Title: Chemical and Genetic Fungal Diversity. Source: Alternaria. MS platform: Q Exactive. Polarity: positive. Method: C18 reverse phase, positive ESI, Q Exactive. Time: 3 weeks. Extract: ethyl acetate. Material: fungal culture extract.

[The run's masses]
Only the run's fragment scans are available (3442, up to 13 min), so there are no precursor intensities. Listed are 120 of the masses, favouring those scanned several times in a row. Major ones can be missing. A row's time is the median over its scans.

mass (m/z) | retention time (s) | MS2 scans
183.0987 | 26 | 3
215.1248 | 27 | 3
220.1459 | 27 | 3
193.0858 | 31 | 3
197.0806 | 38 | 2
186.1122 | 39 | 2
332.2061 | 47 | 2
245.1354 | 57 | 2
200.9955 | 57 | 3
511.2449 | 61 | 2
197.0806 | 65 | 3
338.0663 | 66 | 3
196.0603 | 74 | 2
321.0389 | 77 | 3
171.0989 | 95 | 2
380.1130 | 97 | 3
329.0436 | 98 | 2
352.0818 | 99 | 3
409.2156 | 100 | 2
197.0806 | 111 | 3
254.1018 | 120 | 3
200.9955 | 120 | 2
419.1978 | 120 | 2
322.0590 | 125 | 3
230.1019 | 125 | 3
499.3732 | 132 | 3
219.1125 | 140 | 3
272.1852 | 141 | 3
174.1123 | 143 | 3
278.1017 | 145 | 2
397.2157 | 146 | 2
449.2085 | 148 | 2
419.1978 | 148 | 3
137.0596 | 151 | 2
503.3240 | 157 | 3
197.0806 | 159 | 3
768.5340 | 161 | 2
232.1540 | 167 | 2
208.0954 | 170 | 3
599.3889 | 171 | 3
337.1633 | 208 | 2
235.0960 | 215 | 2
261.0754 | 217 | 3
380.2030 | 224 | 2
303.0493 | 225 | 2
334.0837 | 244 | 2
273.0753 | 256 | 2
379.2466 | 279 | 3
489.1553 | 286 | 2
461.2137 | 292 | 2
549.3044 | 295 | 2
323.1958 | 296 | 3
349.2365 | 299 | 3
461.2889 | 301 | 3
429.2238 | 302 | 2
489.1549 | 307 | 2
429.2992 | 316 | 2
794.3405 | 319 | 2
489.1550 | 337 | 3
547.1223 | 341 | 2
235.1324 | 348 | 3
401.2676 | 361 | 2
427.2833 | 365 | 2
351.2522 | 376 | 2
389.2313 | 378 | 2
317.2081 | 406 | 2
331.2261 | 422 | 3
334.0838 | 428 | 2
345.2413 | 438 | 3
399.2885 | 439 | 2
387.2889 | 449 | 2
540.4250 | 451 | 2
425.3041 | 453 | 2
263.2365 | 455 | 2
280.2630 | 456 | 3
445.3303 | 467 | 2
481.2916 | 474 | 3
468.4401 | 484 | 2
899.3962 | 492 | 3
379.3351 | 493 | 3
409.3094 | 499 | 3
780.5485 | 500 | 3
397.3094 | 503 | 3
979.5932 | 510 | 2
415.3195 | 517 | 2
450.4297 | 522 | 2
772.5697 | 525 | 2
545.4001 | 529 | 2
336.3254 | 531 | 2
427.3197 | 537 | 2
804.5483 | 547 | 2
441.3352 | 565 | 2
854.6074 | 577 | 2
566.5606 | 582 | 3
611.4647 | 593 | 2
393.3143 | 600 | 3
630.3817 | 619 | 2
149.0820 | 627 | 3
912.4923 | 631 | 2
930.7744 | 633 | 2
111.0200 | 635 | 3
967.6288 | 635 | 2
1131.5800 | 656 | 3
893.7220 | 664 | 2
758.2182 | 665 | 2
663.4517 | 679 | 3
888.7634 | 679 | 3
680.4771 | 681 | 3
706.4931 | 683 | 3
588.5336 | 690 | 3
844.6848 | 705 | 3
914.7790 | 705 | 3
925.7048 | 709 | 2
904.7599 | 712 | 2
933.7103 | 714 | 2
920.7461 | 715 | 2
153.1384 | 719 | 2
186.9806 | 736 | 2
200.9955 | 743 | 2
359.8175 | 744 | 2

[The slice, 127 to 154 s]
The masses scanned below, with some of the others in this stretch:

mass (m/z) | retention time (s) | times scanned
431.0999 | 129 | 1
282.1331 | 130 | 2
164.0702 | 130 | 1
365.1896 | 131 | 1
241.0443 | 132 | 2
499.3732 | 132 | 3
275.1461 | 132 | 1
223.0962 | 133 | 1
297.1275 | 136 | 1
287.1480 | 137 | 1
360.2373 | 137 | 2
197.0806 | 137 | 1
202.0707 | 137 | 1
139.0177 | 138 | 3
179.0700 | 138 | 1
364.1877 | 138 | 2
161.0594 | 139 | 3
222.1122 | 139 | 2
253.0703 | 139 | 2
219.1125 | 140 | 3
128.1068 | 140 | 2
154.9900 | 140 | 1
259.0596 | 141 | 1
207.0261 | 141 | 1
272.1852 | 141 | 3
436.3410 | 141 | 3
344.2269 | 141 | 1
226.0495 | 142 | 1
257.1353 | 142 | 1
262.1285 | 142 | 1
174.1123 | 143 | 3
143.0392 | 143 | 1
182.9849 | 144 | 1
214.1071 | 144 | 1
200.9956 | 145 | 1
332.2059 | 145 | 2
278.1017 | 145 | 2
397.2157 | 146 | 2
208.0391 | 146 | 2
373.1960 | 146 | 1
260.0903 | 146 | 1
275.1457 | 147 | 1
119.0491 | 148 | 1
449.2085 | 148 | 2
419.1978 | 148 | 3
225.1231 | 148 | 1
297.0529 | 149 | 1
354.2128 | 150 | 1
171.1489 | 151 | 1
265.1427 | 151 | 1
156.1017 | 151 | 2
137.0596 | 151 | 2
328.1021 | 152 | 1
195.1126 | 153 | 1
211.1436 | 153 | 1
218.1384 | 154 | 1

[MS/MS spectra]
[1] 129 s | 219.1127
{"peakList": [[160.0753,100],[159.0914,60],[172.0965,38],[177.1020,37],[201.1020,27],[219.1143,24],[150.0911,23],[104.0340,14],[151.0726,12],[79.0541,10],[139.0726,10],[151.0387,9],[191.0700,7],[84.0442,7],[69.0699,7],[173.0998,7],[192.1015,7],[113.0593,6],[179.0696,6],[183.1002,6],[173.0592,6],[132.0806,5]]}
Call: Likely formula C12H14N2O2 ([M+H]+, ion C12H15N2O2+). Confidence 0.73.
Chance of each structure for C12H14N2O2 [M+H]+:
- N-Acetylserotonin, CC(=O)NCCc1c[nH]c2ccc(O)cc12 15%
- other 85%
Peaks:
- 69.0699 C5H9+
- 79.0541 C6H7+
- 84.0442 C4H6NO+
- 113.0593 C6H9O2+
- 132.0806 C9H10N+
- 150.0911 C9H12NO+
- 159.0914 C10H11N2+
- 160.0753 C10H10NO+
- 173.0592 C11H9O2+
- 177.1020 C10H13N2O+
- 192.1015 C11H14NO2+
- 201.1020 C12H13N2O+
- 219.1143 precursor

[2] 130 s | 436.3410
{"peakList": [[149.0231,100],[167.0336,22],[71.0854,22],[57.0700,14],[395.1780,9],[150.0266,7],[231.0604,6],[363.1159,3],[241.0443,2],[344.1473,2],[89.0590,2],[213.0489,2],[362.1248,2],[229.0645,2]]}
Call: Likely formula C26H42O4 ([M+NH4]+, ion C26H46NO4+). Confidence 0.90. Likely class: Benzene and substituted derivatives.
Chance of each structure for C26H42O4 [M+NH4]+:
- Dinonyl phthalate, CCCCCCCCCOC(=O)c1ccccc1C(=O)OCCCCCCCCC 11%
- Octyl decyl phthalate, CCCCCCCCCCOC(=O)c1ccccc1C(=O)OCCCCCCCC 5%
- 1-O-heptyl 2-O-undecyl benzene-1,2-dicarboxylate, CCCCCCCCCCCOC(=O)c1ccccc1C(=O)OCCCCCCC 4%
- bis(2-ethylheptyl) benzene-1,2-dicarboxylate, CCCCCC(CC)COC(=O)c1ccccc1C(=O)OCC(CC)CCCCC 3%
- other 77%
Peaks:
- 57.0700 C4H9+
- 71.0854 C5H11+
- 149.0231 C8H5O3+
- 167.0336 C8H7O4+

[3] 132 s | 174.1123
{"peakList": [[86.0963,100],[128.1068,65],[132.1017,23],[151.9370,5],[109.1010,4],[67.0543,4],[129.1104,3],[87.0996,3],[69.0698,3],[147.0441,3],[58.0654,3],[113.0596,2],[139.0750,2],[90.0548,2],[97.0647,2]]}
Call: [M+H]+ of C8H15NO3; a weak lead is N-acetyl-l-leucine, CC(=O)NC(CC(C)C)C(=O)O or something close to it. Confidence 0.63. Likely class: Carboxylic acids and derivatives.
Peaks:
- 86.0963 C5H12N+
- 128.1068 C7H14NO+
- 132.1017 C6H14NO2+

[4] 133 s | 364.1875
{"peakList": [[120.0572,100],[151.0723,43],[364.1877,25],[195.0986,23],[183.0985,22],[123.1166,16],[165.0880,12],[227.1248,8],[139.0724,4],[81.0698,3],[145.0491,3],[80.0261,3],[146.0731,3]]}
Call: Likely formula C17H30ClNO5 ([M+H]+, ion C17H31ClNO5+). Confidence 0.79.
Chance of each structure for C17H30ClNO5 [M+H]+:
- CC1(C)CC(OC(=O)CCC(=O)OCCO)CC(C)(C)N1CCCl (in silico) 18%
- other 82%
Peaks:
- 120.0572 C5H11ClN+
- 123.1166 C9H15+
- 364.1877 precursor

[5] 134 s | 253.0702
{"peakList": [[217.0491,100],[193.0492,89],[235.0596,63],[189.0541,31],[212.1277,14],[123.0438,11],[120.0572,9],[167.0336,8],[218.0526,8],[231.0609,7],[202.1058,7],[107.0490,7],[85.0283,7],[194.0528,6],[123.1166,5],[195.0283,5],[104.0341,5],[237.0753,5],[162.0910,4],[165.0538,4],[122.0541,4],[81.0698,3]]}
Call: Likely formula C12H12O6 ([M+H]+, ion C12H13O6+). Confidence 0.99.
Chance of each structure for C12H12O6 [M+H]+:
- CC1(O)CC(=O)c2c(CC(=O)O)cc(O)cc2O1 (in silico) 12%
- other 88%
Peaks:
- 85.0283 C4H5O2+
- 107.0490 C7H7O+
- 123.0438 C7H7O2+
- 167.0336 C8H7O4+
- 189.0541 C11H9O3+
- 193.0492 C10H9O4+
- 195.0283 C9H7O5+
- 217.0491 C12H9O4+
- 235.0596 C12H11O5+

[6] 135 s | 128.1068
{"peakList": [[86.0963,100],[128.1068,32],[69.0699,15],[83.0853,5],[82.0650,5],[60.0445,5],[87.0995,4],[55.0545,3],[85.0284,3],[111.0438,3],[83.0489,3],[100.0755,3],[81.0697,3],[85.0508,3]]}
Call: Composition C7H14NO+; not identified further. Confidence 1.00.
Chance of each structure:
- 3-Amino-5-methylhexanoic acid, CC(C)CC(N)CC(=O)O as [M+H-H2O]+ 24%
- 4-butylazetidin-2-one, CCCCC1CC(=O)N1 as [M+H]+ 5%
- 3-Amino-4-methylhexanoic acid, CCC(C)C(N)CC(=O)O as [M+H-H2O]+ 4%
- 4-(2-methylpropyl)azetidin-2-one, CC(C)CC1CC(=O)N1 as [M+H]+ 3%
- other 64%
Peaks:
- 60.0445 C2H6NO+
- 69.0699 C5H9+
- 82.0650 C5H8N+
- 83.0853 C6H11+
- 86.0963 C5H12N+
- 128.1068 precursor

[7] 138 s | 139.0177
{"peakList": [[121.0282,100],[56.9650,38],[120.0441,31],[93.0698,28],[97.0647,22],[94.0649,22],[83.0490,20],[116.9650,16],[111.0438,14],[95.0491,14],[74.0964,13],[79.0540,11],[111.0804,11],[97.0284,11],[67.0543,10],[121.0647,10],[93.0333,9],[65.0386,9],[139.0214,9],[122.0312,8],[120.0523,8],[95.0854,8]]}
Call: Small ions: 65.0386 C5H5+. No confident formula. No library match.

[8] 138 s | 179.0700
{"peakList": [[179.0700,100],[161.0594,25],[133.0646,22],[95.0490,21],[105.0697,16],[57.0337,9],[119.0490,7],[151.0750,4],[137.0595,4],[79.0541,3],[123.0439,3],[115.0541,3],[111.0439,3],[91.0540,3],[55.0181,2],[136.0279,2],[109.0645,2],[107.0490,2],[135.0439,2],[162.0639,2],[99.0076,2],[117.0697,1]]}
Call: Composition C10H11O3+; not identified further. Confidence 1.00.
Peaks:
- 55.0181 C3H3O+
- 57.0337 C3H5O+
- 79.0541 C6H7+
- 91.0540 C7H7+
- 95.0490 C6H7O+
- 99.0076 C4H3O3+
- 105.0697 C8H9+
- 107.0490 C7H7O+
- 109.0645 C7H9O+
- 111.0439 C6H7O2+
- 115.0541 C9H7+
- 117.0697 C9H9+
- 119.0490 C8H7O+
- 123.0439 C7H7O2+
- 133.0646 C9H9O+
- 135.0439 C8H7O2+
- 137.0595 C8H9O2+
- 151.0750 C9H11O2+
- 161.0594 C10H9O2+
- 179.0700 precursor

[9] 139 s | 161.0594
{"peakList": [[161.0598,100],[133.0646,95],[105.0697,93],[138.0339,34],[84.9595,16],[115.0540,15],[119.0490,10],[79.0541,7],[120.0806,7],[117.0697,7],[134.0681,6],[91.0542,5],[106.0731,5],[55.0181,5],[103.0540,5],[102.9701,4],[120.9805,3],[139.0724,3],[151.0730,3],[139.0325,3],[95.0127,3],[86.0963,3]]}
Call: Composition C10H9O2+; not identified further. Confidence 1.00.
Peaks:
- 55.0181 C3H3O+
- 79.0541 C6H7+
- 91.0542 C7H7+
- 103.0540 C8H7+
- 105.0697 C8H9+
- 115.0540 C9H7+
- 117.0697 C9H9+
- 119.0490 C8H7O+
- 133.0646 C9H9O+
- 161.0598 precursor

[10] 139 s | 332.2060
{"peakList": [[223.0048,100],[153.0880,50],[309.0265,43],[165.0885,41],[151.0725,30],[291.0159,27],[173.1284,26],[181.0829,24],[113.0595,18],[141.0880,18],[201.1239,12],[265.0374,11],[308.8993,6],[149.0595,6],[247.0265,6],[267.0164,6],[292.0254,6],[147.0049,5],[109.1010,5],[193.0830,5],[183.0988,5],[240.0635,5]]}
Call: Ion formula probably C16H30NO6+. This scan alone may not settle the call. Some main peaks are unassigned, so the spectrum may be mixed.

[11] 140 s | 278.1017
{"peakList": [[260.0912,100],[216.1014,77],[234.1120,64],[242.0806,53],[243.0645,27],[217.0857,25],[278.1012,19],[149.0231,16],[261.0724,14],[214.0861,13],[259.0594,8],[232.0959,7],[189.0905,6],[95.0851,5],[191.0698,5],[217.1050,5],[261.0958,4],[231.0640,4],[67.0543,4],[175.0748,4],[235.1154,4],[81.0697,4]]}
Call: Composition C14H16NO5+; not identified further. Confidence 0.99.
Peaks:
- 67.0543 C5H7+
- 95.0851 C7H11+
- 149.0231 C8H5O3+
- 189.0905 C12H13O2+
- 191.0698 C11H11O3+
- 214.0861 C13H12NO2+
- 216.1014 C13H14NO2+
- 217.0857 C13H13O3+
- 231.0640 C13H11O4+
- 232.0959 C13H14NO3+
- 234.1120 C13H16NO3+
- 242.0806 C14H12NO3+
- 243.0645 C14H11O4+
- 260.0912 C14H14NO4+
- 278.1012 precursor

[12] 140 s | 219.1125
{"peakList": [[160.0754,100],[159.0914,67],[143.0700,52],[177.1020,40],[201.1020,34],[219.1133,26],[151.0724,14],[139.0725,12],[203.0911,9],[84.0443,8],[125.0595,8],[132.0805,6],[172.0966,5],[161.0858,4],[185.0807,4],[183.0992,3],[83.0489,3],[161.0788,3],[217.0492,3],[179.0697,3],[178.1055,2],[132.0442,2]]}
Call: Likely formula C12H14N2O2 ([M+H]+, ion C12H15N2O2+). Confidence 0.82. Likely class: Indoles and derivatives.
Peaks:
- 84.0443 C4H6NO+
- 125.0595 C7H9O2+
- 132.0805 C9H10N+
- 159.0914 C10H11N2+
- 160.0754 C10H10NO+
- 177.1020 C10H13N2O+
- 201.1020 C12H13N2O+
- 219.1133 precursor

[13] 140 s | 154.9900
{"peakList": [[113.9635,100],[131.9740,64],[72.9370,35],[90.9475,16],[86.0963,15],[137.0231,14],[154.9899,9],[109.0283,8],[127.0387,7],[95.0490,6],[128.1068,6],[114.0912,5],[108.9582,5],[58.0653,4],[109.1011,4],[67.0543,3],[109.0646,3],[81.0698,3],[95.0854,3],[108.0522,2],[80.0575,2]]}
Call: Reads as inorganic or metal-containing ion. Confidence 0.80.

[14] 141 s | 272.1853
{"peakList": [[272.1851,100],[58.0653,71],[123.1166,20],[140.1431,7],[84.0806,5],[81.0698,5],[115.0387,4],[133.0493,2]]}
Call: Likely formula C14H25NO4 ([M+H]+, ion C14H26NO4+). Confidence 0.98. Likely class: Fatty Acyls.
Chance of each structure for C14H25NO4 [M+H]+:
- COC(=O)CCC(=O)OC1CC(C)(C)NC(C)(C)C1 25%
- CC1(C)CC(OC(=O)CCCC(=O)O)CC(C)(C)N1 23%
- CC(CC(=O)OC1CC(C)(C)NC(C)(C)C1)C(=O)O 4%
- other 48%
Peaks:
- 58.0653 C3H8N+
- 81.0698 C6H9+
- 84.0806 C5H10N+
- 115.0387 C5H7O3+
- 123.1166 C9H15+
- 140.1431 C9H18N+
- 272.1851 precursor

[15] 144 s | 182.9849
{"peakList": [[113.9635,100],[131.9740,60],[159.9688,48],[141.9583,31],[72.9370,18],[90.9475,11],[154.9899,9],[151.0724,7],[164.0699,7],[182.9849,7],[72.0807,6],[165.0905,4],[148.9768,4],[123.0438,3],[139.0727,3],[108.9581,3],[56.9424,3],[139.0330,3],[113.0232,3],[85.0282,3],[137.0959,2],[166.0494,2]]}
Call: Reads as inorganic or metal-containing ion. Confidence 0.80.

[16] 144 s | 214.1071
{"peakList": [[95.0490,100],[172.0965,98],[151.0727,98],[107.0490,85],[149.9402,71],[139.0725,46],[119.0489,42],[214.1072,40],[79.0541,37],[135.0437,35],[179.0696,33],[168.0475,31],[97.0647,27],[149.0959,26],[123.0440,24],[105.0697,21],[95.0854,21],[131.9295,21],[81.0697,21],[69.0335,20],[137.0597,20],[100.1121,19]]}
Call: Composition C10H16NO4+; not identified further. Confidence 1.00.
Peaks:
- 69.0335 C4H5O+
- 79.0541 C6H7+
- 81.0697 C6H9+
- 95.0490 C6H7O+
- 95.0854 C7H11+
- 97.0647 C6H9O+
- 105.0697 C8H9+
- 107.0490 C7H7O+
- 119.0489 C8H7O+
- 123.0440 C7H7O2+
- 135.0437 C8H7O2+
- 137.0597 C8H9O2+
- 172.0965 C8H14NO3+
- 179.0696 C10H11O3+
- 214.1072 precursor

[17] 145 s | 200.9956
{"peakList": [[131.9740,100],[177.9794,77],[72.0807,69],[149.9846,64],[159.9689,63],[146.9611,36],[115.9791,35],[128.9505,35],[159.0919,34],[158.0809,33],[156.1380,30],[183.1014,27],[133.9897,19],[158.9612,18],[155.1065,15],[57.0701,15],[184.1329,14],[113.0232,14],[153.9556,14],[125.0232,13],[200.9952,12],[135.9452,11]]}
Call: Likely iron adduct ion: FeC5H9N2O3+. This scan alone may not settle the call. Confidence 0.94.

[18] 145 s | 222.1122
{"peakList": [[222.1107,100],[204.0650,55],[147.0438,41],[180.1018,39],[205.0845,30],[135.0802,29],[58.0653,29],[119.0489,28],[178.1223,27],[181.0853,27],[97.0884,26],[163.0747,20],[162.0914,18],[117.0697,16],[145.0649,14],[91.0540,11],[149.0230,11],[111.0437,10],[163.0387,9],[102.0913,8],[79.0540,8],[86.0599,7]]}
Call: Composition C12H16NO3+; not identified further. Confidence 1.00.
Peaks:
- 58.0653 C3H8N+
- 79.0540 C6H7+
- 86.0599 C4H8NO+
- 91.0540 C7H7+
- 102.0913 C5H12NO+
- 111.0437 C6H7O2+
- 117.0697 C9H9+
- 119.0489 C8H7O+
- 135.0802 C9H11O+
- 145.0649 C10H9O+
- 147.0438 C9H7O2+
- 149.0230 C8H5O3+
- 162.0914 C10H12NO+
- 163.0387 C9H7O3+
- 163.0747 C10H11O2+
- 178.1223 C11H16NO+
- 180.1018 C10H14NO2+
- 181.0853 C10H13O3+
- 222.1107 precursor

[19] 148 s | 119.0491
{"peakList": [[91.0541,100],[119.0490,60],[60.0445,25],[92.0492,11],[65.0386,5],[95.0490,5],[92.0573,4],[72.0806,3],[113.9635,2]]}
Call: Composition C8H7O+; not identified further. Confidence 0.99.
Peaks:
- 65.0386 C5H5+
- 91.0541 C7H7+
- 119.0490 precursor

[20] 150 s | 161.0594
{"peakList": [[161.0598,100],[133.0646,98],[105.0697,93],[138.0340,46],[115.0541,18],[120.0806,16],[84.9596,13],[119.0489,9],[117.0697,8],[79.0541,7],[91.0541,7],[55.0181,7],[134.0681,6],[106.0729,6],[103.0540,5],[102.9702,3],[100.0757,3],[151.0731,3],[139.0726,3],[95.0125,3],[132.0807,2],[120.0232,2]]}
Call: Mass differences fit CO to 133.0646, CH2O2 to 115.0541. Small ions: 117.0697 C9H9+, 115.0541 C9H7+, 105.0697 C8H9+, 103.0540 C8H7+, 91.0541 C7H7+, 79.0541 C6H7+, 55.0181 C3H3O+. No confident formula. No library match.

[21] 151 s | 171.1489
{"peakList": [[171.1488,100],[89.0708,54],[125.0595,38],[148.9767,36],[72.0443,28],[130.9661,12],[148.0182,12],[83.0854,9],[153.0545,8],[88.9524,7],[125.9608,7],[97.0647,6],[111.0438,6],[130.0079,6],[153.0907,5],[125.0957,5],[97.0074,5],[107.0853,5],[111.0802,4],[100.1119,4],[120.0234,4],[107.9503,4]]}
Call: Likely formula C9H18N2O ([M+H]+, ion C9H19N2O+).

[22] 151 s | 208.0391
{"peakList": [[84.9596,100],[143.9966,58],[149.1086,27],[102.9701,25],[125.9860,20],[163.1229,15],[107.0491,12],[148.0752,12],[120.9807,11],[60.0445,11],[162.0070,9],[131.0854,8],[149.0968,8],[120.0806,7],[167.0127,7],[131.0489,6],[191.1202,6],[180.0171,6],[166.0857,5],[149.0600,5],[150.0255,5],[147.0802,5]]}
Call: Likely calcium adduct ion: CaC7H10N3O2+. This scan alone may not settle the call. Confidence 0.79.

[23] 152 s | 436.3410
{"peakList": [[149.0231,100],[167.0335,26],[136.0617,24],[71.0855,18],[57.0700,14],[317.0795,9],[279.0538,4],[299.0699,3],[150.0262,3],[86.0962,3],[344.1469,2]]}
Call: Likely formula C26H42O4 ([M+NH4]+, ion C26H46NO4+). Confidence 0.90. Likely class: Benzene and substituted derivatives.
Chance of each structure for C26H42O4 [M+NH4]+:
- Dinonyl phthalate, CCCCCCCCCOC(=O)c1ccccc1C(=O)OCCCCCCCCC 11%
- Octyl decyl phthalate, CCCCCCCCCCOC(=O)c1ccccc1C(=O)OCCCCCCCC 5%
- 1-O-heptyl 2-O-undecyl benzene-1,2-dicarboxylate, CCCCCCCCCCCOC(=O)c1ccccc1C(=O)OCCCCCCC 4%
- bis(2-ethylheptyl) benzene-1,2-dicarboxylate, CCCCCC(CC)COC(=O)c1ccccc1C(=O)OCC(CC)CCCCC 3%
- other 77%
Peaks:
- 57.0700 C4H9+
- 71.0855 C5H11+
- 149.0231 C8H5O3+
- 167.0335 C8H7O4+

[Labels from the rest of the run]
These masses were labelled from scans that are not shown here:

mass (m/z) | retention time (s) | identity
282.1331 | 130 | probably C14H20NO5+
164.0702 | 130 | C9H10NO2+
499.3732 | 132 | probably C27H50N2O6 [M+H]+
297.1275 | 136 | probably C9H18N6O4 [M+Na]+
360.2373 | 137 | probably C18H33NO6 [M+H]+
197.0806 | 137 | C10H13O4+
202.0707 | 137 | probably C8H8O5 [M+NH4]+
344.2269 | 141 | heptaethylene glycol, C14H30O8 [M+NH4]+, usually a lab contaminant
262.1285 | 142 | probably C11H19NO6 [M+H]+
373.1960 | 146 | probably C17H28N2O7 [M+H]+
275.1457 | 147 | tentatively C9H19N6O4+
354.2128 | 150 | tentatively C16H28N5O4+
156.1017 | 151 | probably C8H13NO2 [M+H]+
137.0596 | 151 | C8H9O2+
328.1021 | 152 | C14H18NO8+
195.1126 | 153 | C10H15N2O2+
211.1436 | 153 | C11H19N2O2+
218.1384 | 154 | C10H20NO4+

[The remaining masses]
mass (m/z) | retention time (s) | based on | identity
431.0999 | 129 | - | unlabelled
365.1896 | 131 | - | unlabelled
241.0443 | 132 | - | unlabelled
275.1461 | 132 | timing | probably [M+H]+ of the molecule that gives 297.1275 (C9H18N6O4)
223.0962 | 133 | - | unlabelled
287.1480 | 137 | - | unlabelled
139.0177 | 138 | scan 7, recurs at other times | unlabelled (perhaps background, or a peak's tail)
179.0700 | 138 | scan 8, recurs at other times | C10H11O3+ (perhaps background, or a peak's tail)
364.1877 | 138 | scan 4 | probably C17H30ClNO5 [M+H]+
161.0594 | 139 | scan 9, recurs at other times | C10H9O2+ (perhaps background, or a peak's tail)
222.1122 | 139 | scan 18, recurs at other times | C12H16NO3+ (perhaps background, or a peak's tail)
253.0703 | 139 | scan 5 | probably C12H12O6 [M+H]+
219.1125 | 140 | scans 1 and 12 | probably C12H14N2O2 [M+H]+
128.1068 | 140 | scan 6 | C7H14NO+
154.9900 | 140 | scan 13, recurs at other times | probably an inorganic or metal-containing ion (perhaps background, or a peak's tail)
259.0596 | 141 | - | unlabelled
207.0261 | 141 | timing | probably [M+Na]+ of the molecule that gives 202.0707 (C8H8O5)
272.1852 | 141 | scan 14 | probably C14H25NO4 [M+H]+
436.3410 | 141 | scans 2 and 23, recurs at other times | probably C26H42O4 [M+NH4]+ (perhaps background, or a peak's tail)
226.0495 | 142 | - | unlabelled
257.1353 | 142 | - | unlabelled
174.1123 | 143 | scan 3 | tentatively N-acetyl-l-leucine or an isomer, C8H15NO3 [M+H]+
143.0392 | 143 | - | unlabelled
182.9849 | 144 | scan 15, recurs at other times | probably an inorganic or metal-containing ion (perhaps background, or a peak's tail)
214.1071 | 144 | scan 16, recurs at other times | C10H16NO4+ (perhaps background, or a peak's tail)
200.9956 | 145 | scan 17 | probably an iron adduct ion
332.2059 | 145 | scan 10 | tentatively C16H30NO6+ (the spectrum may be mixed)
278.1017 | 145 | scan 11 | C14H16NO5+
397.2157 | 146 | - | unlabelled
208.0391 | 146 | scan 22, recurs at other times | probably a calcium adduct ion (perhaps background, or a peak's tail)
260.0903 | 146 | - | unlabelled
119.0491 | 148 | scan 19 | C8H7O+
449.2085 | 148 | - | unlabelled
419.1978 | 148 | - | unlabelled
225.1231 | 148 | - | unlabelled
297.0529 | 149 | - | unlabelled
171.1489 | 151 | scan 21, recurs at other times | probably C9H18N2O [M+H]+ (perhaps background, or a peak's tail)
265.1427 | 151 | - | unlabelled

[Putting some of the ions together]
- At 136 s, 2 masses probably come from one molecule, C9H18N6O4: 297.1275 [M+Na]+ and 275.1461 [M+H]+.
- At 137 s, 2 masses probably come from one molecule, C8H8O5: 202.0707 [M+NH4]+ and 207.0261 [M+Na]+.